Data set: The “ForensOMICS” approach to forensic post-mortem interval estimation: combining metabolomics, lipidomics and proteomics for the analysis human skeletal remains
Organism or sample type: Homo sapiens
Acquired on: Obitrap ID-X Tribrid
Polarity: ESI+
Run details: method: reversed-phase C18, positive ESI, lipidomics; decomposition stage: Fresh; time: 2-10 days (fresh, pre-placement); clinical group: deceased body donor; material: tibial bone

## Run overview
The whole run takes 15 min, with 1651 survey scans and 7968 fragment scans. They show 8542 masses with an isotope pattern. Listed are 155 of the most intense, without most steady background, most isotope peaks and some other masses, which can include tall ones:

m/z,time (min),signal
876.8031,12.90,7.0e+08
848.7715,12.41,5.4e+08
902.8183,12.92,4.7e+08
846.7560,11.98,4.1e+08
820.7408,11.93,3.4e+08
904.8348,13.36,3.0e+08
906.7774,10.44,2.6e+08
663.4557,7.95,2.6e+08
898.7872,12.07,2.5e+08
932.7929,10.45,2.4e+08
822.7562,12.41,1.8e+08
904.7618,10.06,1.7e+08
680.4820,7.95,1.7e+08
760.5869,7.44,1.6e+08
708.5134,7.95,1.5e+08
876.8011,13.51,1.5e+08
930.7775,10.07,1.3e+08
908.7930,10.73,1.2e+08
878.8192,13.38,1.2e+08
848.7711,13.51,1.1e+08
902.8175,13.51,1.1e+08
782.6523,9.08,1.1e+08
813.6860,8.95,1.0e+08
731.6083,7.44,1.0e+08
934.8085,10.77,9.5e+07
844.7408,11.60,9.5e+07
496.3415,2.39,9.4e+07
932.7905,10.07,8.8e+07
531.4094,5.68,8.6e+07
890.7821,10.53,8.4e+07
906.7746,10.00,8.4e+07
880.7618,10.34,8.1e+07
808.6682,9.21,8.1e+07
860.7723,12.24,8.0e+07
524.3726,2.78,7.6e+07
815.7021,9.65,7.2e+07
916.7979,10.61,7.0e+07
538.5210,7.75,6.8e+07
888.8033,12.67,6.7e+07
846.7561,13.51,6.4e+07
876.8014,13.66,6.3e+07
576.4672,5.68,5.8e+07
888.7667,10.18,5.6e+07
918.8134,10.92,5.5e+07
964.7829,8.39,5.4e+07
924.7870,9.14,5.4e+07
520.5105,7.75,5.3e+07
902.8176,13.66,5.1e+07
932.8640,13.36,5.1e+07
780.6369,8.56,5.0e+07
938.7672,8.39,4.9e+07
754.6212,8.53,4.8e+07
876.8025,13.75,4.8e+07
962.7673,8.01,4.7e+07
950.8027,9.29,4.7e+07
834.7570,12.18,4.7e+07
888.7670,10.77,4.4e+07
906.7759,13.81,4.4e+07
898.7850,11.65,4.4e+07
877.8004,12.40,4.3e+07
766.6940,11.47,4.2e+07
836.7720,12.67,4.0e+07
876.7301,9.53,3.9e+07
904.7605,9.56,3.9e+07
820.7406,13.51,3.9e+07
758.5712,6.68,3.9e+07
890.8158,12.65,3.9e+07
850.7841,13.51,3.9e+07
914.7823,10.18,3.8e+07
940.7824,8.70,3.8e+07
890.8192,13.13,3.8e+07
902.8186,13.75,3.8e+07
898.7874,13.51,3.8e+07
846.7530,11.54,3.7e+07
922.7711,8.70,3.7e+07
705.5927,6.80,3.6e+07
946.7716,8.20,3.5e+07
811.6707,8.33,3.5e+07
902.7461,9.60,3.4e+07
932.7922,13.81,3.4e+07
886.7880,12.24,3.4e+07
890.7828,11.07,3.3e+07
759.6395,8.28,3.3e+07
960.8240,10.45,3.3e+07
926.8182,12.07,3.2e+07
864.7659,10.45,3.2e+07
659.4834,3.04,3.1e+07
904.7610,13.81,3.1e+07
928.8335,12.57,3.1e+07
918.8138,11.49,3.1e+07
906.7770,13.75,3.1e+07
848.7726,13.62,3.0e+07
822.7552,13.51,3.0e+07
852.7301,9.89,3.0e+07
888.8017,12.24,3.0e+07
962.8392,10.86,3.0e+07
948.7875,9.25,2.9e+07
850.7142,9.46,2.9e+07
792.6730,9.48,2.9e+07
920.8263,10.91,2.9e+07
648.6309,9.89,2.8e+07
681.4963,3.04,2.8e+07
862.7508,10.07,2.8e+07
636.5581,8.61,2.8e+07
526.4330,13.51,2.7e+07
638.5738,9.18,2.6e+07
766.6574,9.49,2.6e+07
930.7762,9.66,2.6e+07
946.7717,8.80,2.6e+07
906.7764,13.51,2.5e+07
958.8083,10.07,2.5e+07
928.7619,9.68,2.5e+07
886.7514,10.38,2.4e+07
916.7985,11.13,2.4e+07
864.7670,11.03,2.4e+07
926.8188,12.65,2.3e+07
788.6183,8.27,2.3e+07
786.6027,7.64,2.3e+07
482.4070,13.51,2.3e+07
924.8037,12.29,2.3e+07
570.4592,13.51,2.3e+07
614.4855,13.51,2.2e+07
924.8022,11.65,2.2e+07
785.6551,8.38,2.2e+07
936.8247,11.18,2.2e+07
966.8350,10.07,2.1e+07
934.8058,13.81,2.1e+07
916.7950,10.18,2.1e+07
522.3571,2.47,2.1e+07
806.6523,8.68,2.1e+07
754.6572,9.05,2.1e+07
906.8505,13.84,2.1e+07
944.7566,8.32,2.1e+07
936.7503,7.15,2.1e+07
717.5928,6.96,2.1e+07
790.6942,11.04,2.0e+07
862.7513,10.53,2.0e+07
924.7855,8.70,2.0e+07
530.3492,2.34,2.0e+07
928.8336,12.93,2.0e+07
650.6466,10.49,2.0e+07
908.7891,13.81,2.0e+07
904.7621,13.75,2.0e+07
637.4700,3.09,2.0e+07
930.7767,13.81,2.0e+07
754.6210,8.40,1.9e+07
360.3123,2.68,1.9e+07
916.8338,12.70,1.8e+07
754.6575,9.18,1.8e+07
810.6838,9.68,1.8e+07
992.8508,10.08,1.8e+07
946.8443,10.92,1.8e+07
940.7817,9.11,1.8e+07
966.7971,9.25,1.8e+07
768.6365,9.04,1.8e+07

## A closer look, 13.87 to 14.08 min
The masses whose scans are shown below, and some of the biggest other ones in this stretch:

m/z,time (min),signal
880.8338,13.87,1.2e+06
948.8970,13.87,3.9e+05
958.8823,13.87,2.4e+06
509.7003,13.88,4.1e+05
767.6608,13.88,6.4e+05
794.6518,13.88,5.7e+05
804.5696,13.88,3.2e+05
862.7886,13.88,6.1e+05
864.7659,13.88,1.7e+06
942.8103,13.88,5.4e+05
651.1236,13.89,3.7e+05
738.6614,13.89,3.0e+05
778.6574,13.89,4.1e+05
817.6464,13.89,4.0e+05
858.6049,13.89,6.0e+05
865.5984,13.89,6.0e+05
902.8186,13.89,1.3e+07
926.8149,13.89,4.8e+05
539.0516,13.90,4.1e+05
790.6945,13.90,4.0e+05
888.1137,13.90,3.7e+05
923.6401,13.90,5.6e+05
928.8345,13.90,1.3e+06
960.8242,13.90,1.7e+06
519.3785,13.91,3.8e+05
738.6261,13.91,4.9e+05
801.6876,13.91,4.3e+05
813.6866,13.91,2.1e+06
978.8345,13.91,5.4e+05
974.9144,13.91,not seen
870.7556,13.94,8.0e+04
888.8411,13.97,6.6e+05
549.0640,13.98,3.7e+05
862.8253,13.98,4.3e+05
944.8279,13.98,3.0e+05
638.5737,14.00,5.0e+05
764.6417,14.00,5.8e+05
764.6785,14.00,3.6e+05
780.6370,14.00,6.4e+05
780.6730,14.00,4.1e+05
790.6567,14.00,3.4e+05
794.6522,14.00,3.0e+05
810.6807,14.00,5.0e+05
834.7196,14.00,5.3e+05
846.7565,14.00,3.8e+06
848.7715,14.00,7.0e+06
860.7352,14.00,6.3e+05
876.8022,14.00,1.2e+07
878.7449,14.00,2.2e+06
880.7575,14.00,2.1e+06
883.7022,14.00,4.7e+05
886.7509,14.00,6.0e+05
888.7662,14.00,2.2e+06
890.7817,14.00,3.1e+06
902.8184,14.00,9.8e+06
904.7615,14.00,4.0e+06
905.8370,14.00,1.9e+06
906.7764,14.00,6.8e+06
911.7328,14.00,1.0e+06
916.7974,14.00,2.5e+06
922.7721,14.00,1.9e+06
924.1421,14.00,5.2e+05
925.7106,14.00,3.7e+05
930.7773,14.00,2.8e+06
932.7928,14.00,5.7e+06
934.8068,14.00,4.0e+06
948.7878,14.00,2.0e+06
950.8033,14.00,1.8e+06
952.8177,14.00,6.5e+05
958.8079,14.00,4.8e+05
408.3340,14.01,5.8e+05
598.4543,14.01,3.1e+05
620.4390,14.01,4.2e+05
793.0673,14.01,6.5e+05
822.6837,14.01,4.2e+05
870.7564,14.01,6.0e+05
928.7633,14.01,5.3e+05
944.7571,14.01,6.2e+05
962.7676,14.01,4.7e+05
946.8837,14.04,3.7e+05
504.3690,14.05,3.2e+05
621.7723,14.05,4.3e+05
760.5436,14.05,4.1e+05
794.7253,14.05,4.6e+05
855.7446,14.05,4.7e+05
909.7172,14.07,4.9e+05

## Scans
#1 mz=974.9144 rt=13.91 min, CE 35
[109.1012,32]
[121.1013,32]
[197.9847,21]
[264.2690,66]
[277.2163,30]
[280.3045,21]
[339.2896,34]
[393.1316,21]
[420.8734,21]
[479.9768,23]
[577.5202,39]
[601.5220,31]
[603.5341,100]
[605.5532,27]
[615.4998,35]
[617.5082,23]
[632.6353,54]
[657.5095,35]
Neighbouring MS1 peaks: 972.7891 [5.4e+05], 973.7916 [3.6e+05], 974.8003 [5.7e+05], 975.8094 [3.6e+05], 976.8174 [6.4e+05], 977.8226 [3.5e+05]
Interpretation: Composition C62H120NO6+; not identified further. (p = 0.97) Likely class: Glycerolipids.

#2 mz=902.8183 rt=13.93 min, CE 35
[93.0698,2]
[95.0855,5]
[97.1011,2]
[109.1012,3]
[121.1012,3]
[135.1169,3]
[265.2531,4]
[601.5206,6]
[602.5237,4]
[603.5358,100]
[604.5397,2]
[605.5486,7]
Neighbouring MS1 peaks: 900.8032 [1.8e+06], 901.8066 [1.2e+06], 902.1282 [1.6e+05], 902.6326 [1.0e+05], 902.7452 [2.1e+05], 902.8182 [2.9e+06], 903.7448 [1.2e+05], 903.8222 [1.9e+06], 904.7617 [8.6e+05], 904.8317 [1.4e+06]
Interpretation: Assigned product ions: 605.5486 C39H73O4+, 603.5358 C39H71O4+, 601.5206 C39H69O4+, 95.0855 C7H11+. triacylglycerol; TG 54:3; C57H104O6; [M+NH4]+.

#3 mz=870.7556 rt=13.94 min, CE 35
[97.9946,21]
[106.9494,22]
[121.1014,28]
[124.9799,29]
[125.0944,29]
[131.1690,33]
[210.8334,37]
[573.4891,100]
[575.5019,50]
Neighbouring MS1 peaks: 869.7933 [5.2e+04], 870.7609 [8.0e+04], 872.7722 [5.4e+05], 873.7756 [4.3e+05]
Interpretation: Composition C53H101NNaO6+; not identified further. Another ion of the same compound would help confirm this. (p = 0.98)

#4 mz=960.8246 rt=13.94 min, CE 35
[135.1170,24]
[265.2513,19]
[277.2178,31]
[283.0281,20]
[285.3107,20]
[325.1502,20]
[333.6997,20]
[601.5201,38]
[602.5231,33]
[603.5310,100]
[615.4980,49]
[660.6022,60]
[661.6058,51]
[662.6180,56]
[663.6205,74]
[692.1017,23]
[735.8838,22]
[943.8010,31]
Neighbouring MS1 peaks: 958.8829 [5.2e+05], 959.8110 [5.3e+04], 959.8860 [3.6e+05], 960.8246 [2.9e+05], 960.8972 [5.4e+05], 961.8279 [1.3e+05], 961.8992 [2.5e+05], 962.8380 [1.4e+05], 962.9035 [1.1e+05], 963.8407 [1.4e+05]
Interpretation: Best ion formula, uncertain: C59H110NO8+. This spectrum alone may not be enough to confirm it. The spectrum may be mixed.

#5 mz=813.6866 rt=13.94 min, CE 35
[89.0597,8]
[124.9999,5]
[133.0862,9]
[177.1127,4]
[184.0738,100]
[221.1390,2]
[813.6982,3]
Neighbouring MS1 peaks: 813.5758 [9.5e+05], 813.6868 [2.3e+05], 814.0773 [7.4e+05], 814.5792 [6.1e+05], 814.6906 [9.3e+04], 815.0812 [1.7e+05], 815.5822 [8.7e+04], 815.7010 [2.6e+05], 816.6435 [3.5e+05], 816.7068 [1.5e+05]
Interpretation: Assigned product ions: 184.0738 C5H15NO4P+, 124.9999 C2H6O4P+. Lipid SM 42:2;O2 (C47H93N2O6P, [M+H]+); chains and positions are not fixed. (p = 0.98)

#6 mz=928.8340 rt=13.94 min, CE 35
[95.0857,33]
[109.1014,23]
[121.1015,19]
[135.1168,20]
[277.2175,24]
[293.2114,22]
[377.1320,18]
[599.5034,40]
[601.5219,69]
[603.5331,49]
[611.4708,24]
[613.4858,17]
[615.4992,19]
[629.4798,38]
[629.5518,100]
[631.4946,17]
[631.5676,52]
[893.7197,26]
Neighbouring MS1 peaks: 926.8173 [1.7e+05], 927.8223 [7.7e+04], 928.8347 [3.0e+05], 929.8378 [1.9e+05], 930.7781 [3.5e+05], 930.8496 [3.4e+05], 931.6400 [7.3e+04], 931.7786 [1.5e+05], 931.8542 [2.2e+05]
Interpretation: Composition C57H111NNaO6+; not identified further. Another ion of the same compound would help confirm this.

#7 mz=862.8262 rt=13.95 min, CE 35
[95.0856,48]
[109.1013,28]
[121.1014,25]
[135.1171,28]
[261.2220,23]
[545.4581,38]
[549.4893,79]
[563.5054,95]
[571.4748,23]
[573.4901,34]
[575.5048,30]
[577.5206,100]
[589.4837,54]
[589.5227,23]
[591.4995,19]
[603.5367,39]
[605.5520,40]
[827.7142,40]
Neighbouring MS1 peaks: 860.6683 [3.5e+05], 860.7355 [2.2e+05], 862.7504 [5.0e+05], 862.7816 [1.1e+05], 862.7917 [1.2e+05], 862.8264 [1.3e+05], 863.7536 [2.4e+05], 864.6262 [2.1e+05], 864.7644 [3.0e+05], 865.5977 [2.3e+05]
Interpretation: C55H108NO5+; most likely C55H104O5 as [M+NH4]+. No structure assigned. A better scan would help confirm this. (p = 0.79) The spectrum may be mixed.

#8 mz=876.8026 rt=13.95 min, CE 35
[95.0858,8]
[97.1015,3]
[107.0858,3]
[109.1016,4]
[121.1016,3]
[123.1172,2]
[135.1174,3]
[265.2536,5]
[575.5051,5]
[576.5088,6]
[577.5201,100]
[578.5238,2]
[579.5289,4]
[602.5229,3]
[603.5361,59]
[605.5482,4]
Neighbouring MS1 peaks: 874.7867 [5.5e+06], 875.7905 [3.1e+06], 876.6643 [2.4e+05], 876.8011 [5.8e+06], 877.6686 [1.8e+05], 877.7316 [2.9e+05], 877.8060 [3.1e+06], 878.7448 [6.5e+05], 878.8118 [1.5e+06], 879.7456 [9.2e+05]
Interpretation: Assigned ions: 603.5361 C39H71O4+, 577.5201 C37H69O4+, 95.0858 C7H11+. [M+NH4]+ of TG 52:2, C55H102O6 (rule-based lipid annotation). Sum composition; the individual chains are not resolved.

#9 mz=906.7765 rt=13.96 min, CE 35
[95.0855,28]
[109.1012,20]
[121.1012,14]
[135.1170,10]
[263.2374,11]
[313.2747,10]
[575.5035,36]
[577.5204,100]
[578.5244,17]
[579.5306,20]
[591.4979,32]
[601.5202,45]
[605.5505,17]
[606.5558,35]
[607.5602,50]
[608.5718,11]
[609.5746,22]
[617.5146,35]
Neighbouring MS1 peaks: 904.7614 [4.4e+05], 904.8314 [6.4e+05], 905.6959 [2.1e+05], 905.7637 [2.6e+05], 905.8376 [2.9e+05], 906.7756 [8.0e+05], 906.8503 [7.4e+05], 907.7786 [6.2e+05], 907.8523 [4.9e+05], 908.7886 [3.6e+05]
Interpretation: Best ion formula, uncertain: C55H104NO8+.

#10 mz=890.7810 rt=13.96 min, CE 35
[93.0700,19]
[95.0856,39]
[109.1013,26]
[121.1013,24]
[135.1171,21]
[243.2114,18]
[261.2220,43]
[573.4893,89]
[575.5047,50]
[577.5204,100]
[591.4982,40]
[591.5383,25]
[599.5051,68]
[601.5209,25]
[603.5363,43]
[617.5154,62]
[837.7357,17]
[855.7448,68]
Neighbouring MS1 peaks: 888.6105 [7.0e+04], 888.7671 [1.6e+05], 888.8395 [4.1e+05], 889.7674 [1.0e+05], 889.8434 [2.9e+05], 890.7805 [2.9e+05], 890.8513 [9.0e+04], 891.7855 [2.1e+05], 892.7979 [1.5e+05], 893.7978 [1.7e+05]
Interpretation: Precursor loses H2O + NH3 to 855.7448. Assigned ions: 855.7448 C55H99O6+, 617.5154 C39H69O5+, 577.5204 C37H69O4+, 573.4893 C37H65O4+. C55H104NO7+; most likely C55H100O7 as [M+NH4]+. No structure assigned. (p = 0.94) Likely class: Glycerolipids.

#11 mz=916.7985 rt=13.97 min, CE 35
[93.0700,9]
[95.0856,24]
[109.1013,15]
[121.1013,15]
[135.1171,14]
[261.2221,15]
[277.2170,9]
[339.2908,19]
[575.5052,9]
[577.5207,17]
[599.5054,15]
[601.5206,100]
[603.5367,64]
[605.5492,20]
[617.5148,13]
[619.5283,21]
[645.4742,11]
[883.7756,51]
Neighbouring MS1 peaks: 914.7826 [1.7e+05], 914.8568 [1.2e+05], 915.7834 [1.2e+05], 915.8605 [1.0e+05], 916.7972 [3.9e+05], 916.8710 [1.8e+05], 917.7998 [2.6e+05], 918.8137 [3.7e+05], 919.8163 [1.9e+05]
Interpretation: Best ion formula, uncertain: C57H106NO7+.

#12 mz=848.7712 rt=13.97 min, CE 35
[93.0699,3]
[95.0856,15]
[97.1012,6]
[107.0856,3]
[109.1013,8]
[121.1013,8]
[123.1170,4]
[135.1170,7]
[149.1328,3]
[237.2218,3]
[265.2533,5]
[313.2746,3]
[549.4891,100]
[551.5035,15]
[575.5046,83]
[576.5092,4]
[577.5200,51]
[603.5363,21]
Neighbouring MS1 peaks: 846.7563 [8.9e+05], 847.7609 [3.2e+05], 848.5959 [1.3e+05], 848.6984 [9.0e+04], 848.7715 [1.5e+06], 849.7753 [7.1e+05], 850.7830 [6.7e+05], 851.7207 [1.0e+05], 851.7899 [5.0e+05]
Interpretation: Fragment formulas: 603.5363 C39H71O4+, 577.5200 C37H69O4+, 575.5046 C37H67O4+, 551.5035 C35H67O4+, 549.4891 C35H65O4+, 95.0856 C7H11+. Level 3: TG 50:2 | C53H98O6 | [M+NH4]+. Only the total of carbons and double bonds is known.

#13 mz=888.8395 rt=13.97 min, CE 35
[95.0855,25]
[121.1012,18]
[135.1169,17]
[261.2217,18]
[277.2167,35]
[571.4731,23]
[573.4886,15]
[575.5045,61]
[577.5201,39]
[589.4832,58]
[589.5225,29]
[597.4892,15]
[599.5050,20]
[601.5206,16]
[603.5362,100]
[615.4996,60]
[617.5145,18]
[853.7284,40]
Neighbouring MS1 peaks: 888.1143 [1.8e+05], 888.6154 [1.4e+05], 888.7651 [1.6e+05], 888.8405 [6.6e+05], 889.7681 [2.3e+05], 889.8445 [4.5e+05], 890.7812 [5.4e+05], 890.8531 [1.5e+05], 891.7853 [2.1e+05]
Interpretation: Best ion formula, uncertain: C57H110NO5+.

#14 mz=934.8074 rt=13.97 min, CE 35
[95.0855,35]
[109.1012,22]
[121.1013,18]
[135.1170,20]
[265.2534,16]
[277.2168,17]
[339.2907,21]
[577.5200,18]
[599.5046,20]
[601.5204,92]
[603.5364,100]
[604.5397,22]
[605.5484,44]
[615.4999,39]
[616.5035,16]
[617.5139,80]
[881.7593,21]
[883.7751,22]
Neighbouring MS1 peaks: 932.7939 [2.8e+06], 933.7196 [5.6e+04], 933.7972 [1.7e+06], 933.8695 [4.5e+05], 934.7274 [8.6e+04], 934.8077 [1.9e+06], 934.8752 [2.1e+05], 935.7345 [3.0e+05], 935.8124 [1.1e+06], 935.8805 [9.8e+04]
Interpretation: Fragment formulas: 617.5139 C39H69O5+, 603.5364 C39H71O4+, 601.5204 C39H69O4+. C57H108NO8+; most likely C57H104O8 as [M+NH4]+. No structure assigned. (p = 0.93) Likely class: Glycerolipids.

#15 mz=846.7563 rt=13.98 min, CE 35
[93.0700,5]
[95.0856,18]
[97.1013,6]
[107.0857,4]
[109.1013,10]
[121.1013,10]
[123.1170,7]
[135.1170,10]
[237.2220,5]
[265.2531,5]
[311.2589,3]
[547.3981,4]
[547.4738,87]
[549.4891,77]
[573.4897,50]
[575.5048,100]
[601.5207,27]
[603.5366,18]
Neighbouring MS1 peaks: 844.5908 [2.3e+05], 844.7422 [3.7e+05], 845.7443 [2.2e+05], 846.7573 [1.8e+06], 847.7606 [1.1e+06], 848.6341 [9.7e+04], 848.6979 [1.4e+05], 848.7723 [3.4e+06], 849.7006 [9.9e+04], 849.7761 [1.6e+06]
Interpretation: Fragments: 575.5048 C37H67O4+, 547.4738 C35H63O4+. Lipid: TG 50:3 (C53H96O6, [M+NH4]+).

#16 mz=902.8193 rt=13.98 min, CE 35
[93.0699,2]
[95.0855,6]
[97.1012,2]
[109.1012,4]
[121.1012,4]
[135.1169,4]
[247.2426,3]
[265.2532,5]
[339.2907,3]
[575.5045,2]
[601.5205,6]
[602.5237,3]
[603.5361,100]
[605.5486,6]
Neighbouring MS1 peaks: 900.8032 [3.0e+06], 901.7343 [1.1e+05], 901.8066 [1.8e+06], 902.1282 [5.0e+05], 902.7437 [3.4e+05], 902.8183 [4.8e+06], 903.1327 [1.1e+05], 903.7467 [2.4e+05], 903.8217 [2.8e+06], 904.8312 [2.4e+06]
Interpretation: [M+NH4]+ of TG 54:3, C57H104O6 (rule-based lipid annotation). Sum composition; the individual chains are not resolved.

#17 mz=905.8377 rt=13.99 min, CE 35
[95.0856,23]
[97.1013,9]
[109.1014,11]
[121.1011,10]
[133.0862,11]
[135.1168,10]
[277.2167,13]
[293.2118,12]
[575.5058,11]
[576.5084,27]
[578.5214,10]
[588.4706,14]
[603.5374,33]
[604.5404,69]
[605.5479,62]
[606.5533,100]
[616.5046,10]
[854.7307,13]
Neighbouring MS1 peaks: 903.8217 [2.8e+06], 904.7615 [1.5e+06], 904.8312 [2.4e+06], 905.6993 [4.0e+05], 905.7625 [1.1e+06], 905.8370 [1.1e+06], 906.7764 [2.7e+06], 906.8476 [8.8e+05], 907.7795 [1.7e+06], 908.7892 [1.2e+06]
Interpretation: Composition C57H110NO6+; not identified further. What was isolated is the M+1 isotope of that ion. The spectrum may be mixed.

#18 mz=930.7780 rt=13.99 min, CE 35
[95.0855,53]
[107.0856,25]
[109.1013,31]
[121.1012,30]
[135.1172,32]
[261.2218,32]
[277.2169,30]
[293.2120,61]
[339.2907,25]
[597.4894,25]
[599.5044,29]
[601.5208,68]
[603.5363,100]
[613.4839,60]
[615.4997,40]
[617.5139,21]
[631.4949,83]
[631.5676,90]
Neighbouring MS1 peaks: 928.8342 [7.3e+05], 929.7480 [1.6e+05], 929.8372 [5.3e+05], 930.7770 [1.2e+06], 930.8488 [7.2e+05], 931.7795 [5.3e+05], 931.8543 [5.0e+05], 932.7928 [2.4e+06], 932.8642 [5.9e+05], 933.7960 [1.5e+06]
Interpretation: Best ion formula, uncertain: C57H104NO8+.

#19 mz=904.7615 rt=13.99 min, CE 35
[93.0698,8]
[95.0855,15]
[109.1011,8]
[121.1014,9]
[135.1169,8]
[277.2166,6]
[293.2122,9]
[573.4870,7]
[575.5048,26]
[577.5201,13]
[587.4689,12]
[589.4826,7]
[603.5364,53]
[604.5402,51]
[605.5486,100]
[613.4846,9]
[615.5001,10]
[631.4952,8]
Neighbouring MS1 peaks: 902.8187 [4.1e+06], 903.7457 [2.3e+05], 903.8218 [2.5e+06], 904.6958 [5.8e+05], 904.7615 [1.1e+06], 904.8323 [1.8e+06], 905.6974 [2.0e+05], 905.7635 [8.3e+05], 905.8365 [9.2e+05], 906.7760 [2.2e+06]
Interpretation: Peaks explained: 605.5486 C39H73O4+, 603.5364 C39H71O4+, 575.5048 C37H67O4+. Best ion formula, uncertain: C55H102NO8+. (p = 0.56) The spectrum may be mixed.

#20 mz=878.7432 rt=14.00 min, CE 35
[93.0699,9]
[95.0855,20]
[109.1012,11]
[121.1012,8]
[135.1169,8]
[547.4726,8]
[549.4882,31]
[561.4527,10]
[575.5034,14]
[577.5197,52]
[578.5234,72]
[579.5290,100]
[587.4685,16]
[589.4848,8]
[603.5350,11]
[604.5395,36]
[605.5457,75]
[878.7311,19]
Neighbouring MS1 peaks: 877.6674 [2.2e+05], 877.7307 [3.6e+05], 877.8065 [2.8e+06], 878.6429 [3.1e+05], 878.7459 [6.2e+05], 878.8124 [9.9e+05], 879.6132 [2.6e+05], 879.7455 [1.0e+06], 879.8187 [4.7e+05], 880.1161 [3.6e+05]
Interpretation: By mass alone: 109.1012 C8H13+, 95.0855 C7H11+, 93.0699 C7H9+. Formula: undetermined. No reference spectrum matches. The spectrum may be mixed.

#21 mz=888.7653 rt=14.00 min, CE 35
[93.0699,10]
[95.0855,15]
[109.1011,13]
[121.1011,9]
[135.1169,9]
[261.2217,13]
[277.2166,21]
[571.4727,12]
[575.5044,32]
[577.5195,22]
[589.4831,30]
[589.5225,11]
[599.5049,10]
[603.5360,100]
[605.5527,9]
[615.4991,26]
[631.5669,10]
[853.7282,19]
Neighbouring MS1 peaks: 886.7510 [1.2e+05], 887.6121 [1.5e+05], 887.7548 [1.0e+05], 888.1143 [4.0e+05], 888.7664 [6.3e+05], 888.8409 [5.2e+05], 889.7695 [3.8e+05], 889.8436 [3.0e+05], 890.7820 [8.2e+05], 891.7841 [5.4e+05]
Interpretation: Precursor loses H2O + NH3 to 853.7282. Best ion formula, uncertain: C55H102NO7+. Another ion of the same compound would help confirm this. (p = 0.82)

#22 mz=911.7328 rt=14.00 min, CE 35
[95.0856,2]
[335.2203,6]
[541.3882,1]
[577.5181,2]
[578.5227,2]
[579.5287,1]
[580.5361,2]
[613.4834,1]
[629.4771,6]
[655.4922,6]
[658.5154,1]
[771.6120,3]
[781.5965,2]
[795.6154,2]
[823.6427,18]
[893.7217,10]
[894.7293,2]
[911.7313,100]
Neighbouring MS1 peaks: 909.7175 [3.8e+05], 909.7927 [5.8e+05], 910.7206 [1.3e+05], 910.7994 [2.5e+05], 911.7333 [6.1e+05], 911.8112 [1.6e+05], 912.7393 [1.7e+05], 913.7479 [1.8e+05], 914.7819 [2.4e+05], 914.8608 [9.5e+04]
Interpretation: Precursor loses H2O to 893.7217. Best ion formula, uncertain: C55H100NaO8+.

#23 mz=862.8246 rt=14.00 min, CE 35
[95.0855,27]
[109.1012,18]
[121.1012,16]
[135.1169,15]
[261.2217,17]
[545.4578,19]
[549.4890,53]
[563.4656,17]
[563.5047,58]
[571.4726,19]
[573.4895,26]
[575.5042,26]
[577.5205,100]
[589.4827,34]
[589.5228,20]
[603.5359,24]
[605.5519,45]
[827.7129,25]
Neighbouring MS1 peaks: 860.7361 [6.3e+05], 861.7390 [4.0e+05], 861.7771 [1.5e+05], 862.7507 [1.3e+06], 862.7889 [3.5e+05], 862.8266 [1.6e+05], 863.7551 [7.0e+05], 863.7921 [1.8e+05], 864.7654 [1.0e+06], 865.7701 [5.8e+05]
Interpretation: C55H108NO5+; most likely C55H104O5 as [M+NH4]+. No structure assigned. (p = 0.79) Likely class: Glycerolipids. A better scan would help confirm this. The spectrum may be mixed.

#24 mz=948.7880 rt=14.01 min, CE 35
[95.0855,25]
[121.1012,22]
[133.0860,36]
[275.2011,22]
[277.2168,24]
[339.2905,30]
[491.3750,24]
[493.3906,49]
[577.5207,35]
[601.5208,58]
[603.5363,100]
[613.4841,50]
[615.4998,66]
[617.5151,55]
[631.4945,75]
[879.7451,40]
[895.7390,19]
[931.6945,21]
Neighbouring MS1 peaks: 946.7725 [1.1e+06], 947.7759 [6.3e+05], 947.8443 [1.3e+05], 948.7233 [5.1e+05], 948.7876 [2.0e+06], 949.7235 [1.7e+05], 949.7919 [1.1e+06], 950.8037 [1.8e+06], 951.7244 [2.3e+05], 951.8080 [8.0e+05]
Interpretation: Assigned product ions: 631.4945 C39H67O6+, 617.5151 C39H69O5+, 615.4998 C39H67O5+, 603.5363 C39H71O4+, 601.5208 C39H69O4+, 493.3906 C30H53O5+. Best ion formula, uncertain: C57H106NO9+.

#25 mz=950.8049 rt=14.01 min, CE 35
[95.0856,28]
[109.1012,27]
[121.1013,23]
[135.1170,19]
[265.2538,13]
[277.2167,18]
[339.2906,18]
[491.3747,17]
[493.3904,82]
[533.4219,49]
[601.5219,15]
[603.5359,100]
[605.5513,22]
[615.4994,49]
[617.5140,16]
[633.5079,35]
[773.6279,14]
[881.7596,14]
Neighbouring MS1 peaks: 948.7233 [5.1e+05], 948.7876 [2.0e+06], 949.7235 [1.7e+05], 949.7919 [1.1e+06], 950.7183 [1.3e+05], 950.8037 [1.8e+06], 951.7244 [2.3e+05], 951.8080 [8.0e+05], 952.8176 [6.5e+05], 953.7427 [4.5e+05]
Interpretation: Assigned ions: 633.5079 C39H69O6+, 603.5359 C39H71O4+, 533.4219 C33H57O5+, 493.3904 C30H53O5+. Best ion formula, uncertain: C57H108NO9+.

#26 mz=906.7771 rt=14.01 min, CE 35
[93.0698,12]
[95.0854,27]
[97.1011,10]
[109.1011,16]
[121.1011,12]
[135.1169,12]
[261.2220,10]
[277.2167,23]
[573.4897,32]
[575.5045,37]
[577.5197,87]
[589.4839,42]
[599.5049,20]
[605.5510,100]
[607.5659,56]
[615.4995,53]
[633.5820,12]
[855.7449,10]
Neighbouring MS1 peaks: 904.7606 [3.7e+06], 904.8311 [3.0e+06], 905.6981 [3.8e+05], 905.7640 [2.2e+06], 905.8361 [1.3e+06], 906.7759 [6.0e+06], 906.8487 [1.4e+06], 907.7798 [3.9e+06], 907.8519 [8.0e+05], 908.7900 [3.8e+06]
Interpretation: Fragment formulas: 607.5659 C39H75O4+, 605.5510 C39H73O4+, 577.5197 C37H69O4+. Best ion formula, uncertain: C55H104NO8+.

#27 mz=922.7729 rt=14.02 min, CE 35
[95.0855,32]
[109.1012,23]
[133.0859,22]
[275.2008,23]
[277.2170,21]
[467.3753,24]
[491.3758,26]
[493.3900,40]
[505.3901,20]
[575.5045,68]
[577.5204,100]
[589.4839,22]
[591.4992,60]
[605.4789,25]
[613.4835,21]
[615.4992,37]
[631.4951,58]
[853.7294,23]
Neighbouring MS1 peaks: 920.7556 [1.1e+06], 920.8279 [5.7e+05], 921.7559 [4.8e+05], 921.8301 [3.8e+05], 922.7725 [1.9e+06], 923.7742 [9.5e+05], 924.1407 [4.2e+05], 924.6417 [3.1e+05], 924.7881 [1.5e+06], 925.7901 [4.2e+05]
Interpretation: Peaks explained: 591.4992 C37H67O5+, 577.5204 C37H69O4+, 575.5045 C37H67O4+. Best ion formula, uncertain: C55H104NO9+. (p = 0.87)

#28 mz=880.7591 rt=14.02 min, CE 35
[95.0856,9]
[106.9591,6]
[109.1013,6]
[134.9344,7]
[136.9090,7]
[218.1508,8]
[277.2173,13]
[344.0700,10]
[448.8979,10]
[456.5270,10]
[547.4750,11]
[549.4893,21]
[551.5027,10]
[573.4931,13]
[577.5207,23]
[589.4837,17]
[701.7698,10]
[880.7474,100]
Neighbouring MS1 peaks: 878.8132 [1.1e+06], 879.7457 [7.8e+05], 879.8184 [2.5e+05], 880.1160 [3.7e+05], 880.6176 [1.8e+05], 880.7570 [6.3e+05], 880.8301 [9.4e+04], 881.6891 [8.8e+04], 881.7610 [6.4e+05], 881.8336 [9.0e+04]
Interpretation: By mass alone: 109.1013 C8H13+, 95.0856 C7H11+. Formula: undetermined. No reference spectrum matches. The spectrum may be mixed.

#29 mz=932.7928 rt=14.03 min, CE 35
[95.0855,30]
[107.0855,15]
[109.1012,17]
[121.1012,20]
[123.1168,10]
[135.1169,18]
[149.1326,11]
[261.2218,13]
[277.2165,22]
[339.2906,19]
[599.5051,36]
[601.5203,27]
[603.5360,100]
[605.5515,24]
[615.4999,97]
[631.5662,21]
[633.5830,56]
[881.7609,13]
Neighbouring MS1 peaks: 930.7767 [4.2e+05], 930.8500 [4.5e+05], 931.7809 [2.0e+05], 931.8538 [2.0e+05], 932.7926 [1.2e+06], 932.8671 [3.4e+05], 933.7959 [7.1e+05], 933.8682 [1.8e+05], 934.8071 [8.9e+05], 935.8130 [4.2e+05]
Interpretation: Peaks explained: 633.5830 C41H77O4+, 615.4999 C39H67O5+, 603.5360 C39H71O4+. C57H106NO8+; most likely C57H102O8 as [M+NH4]+. No structure assigned. (p = 0.94)

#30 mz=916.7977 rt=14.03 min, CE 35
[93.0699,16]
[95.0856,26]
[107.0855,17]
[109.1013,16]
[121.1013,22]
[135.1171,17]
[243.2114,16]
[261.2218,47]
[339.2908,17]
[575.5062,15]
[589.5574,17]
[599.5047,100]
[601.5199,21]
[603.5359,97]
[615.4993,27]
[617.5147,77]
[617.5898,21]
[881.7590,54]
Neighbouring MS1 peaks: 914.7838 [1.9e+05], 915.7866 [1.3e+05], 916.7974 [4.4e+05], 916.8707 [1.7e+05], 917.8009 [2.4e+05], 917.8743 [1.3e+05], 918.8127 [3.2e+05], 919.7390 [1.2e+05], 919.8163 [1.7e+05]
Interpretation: Precursor loses H2O + NH3 to 881.7590. Fragment formulas: 881.7590 C57H101O6+, 617.5147 C39H69O5+, 603.5359 C39H71O4+, 599.5047 C39H67O4+. Best ion formula, uncertain: C57H106NO7+.

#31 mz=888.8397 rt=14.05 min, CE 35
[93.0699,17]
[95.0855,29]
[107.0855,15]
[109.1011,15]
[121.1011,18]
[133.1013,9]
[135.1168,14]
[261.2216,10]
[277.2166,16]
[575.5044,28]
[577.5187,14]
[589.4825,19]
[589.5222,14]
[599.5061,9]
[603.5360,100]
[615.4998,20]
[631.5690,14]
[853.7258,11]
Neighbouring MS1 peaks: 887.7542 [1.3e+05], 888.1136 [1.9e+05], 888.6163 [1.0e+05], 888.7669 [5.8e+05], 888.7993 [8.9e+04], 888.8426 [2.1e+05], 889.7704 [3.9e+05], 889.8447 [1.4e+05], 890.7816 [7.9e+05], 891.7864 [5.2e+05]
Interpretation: C57H110NO5+; most likely C57H106O5 as [M+NH4]+. No structure assigned. A better scan would help confirm this. (p = 0.93) The spectrum may be mixed.

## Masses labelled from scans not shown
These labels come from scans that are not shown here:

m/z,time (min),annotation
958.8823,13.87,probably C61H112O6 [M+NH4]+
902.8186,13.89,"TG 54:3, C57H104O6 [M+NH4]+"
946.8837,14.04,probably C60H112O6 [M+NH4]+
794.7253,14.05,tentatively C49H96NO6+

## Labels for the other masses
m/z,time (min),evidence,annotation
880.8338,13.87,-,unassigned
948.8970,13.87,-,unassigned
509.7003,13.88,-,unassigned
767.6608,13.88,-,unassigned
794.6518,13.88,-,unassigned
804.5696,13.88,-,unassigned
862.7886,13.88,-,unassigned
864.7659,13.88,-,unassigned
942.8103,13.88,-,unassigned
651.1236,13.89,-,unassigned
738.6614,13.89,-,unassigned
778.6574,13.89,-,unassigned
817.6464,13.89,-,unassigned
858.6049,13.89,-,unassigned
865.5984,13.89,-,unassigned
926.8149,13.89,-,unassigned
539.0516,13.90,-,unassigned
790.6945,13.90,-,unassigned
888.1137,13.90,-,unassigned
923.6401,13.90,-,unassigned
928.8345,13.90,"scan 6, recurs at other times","probably C57H111NNaO6+ (perhaps background, or a peak's tail)"
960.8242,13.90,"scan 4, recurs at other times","tentatively C59H110NO8+ (the spectrum may be mixed) (perhaps background, or a peak's tail)"
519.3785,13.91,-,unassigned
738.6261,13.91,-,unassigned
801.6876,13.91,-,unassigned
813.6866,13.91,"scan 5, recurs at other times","SM 42:2;O2, C47H93N2O6P [M+H]+ (perhaps background, or a peak's tail)"
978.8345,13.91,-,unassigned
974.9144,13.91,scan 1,"C62H120NO6+ (not in the survey scan, so doubtful)"
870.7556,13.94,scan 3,probably C53H101NNaO6+
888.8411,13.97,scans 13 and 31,probably C57H106O5 [M+NH4]+ (the spectrum may be mixed)
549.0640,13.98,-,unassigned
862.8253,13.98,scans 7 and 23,probably C55H104O5 [M+NH4]+ (the spectrum may be mixed)
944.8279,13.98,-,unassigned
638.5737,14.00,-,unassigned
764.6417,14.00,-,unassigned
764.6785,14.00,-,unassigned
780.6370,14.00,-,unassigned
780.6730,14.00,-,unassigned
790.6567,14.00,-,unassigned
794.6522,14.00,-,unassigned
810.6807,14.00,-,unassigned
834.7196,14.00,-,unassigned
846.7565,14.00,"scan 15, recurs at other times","TG 50:3, C53H96O6 [M+NH4]+ (perhaps background, or a peak's tail)"
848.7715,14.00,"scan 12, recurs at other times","TG 50:2, C53H98O6 [M+NH4]+ (perhaps background, or a peak's tail)"
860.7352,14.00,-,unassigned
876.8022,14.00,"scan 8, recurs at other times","TG 52:2, C55H102O6 [M+NH4]+ (perhaps background, or a peak's tail)"
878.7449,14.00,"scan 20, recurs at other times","unassigned (perhaps background, or a peak's tail)"
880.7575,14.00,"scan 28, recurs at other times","unassigned (perhaps background, or a peak's tail)"
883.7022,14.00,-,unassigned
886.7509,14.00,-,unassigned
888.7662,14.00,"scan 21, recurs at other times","tentatively C55H102NO7+ (perhaps background, or a peak's tail)"
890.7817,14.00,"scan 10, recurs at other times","probably C55H100O7 [M+NH4]+ (perhaps background, or a peak's tail)"
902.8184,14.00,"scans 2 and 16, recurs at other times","TG 54:3, C57H104O6 [M+NH4]+ (perhaps background, or a peak's tail)"
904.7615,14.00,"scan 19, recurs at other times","tentatively C55H102NO8+ (the spectrum may be mixed) (perhaps background, or a peak's tail)"
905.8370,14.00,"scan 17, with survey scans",probably an isotope peak of 904.8316
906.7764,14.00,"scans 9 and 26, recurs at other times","tentatively C55H104NO8+ (perhaps background, or a peak's tail)"
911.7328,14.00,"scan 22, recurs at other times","tentatively C55H100NaO8+ (perhaps background, or a peak's tail)"
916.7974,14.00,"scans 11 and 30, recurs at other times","tentatively C57H106NO7+ (perhaps background, or a peak's tail)"
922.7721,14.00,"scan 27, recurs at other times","tentatively C55H104NO9+ (perhaps background, or a peak's tail)"
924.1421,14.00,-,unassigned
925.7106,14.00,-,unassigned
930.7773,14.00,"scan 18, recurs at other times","tentatively C57H104NO8+ (perhaps background, or a peak's tail)"
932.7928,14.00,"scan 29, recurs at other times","probably C57H102O8 [M+NH4]+ (perhaps background, or a peak's tail)"
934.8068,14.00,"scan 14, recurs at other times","probably C57H104O8 [M+NH4]+ (perhaps background, or a peak's tail)"
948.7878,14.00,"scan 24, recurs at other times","tentatively C57H106NO9+ (perhaps background, or a peak's tail)"
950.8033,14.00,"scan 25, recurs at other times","tentatively C57H108NO9+ (perhaps background, or a peak's tail)"
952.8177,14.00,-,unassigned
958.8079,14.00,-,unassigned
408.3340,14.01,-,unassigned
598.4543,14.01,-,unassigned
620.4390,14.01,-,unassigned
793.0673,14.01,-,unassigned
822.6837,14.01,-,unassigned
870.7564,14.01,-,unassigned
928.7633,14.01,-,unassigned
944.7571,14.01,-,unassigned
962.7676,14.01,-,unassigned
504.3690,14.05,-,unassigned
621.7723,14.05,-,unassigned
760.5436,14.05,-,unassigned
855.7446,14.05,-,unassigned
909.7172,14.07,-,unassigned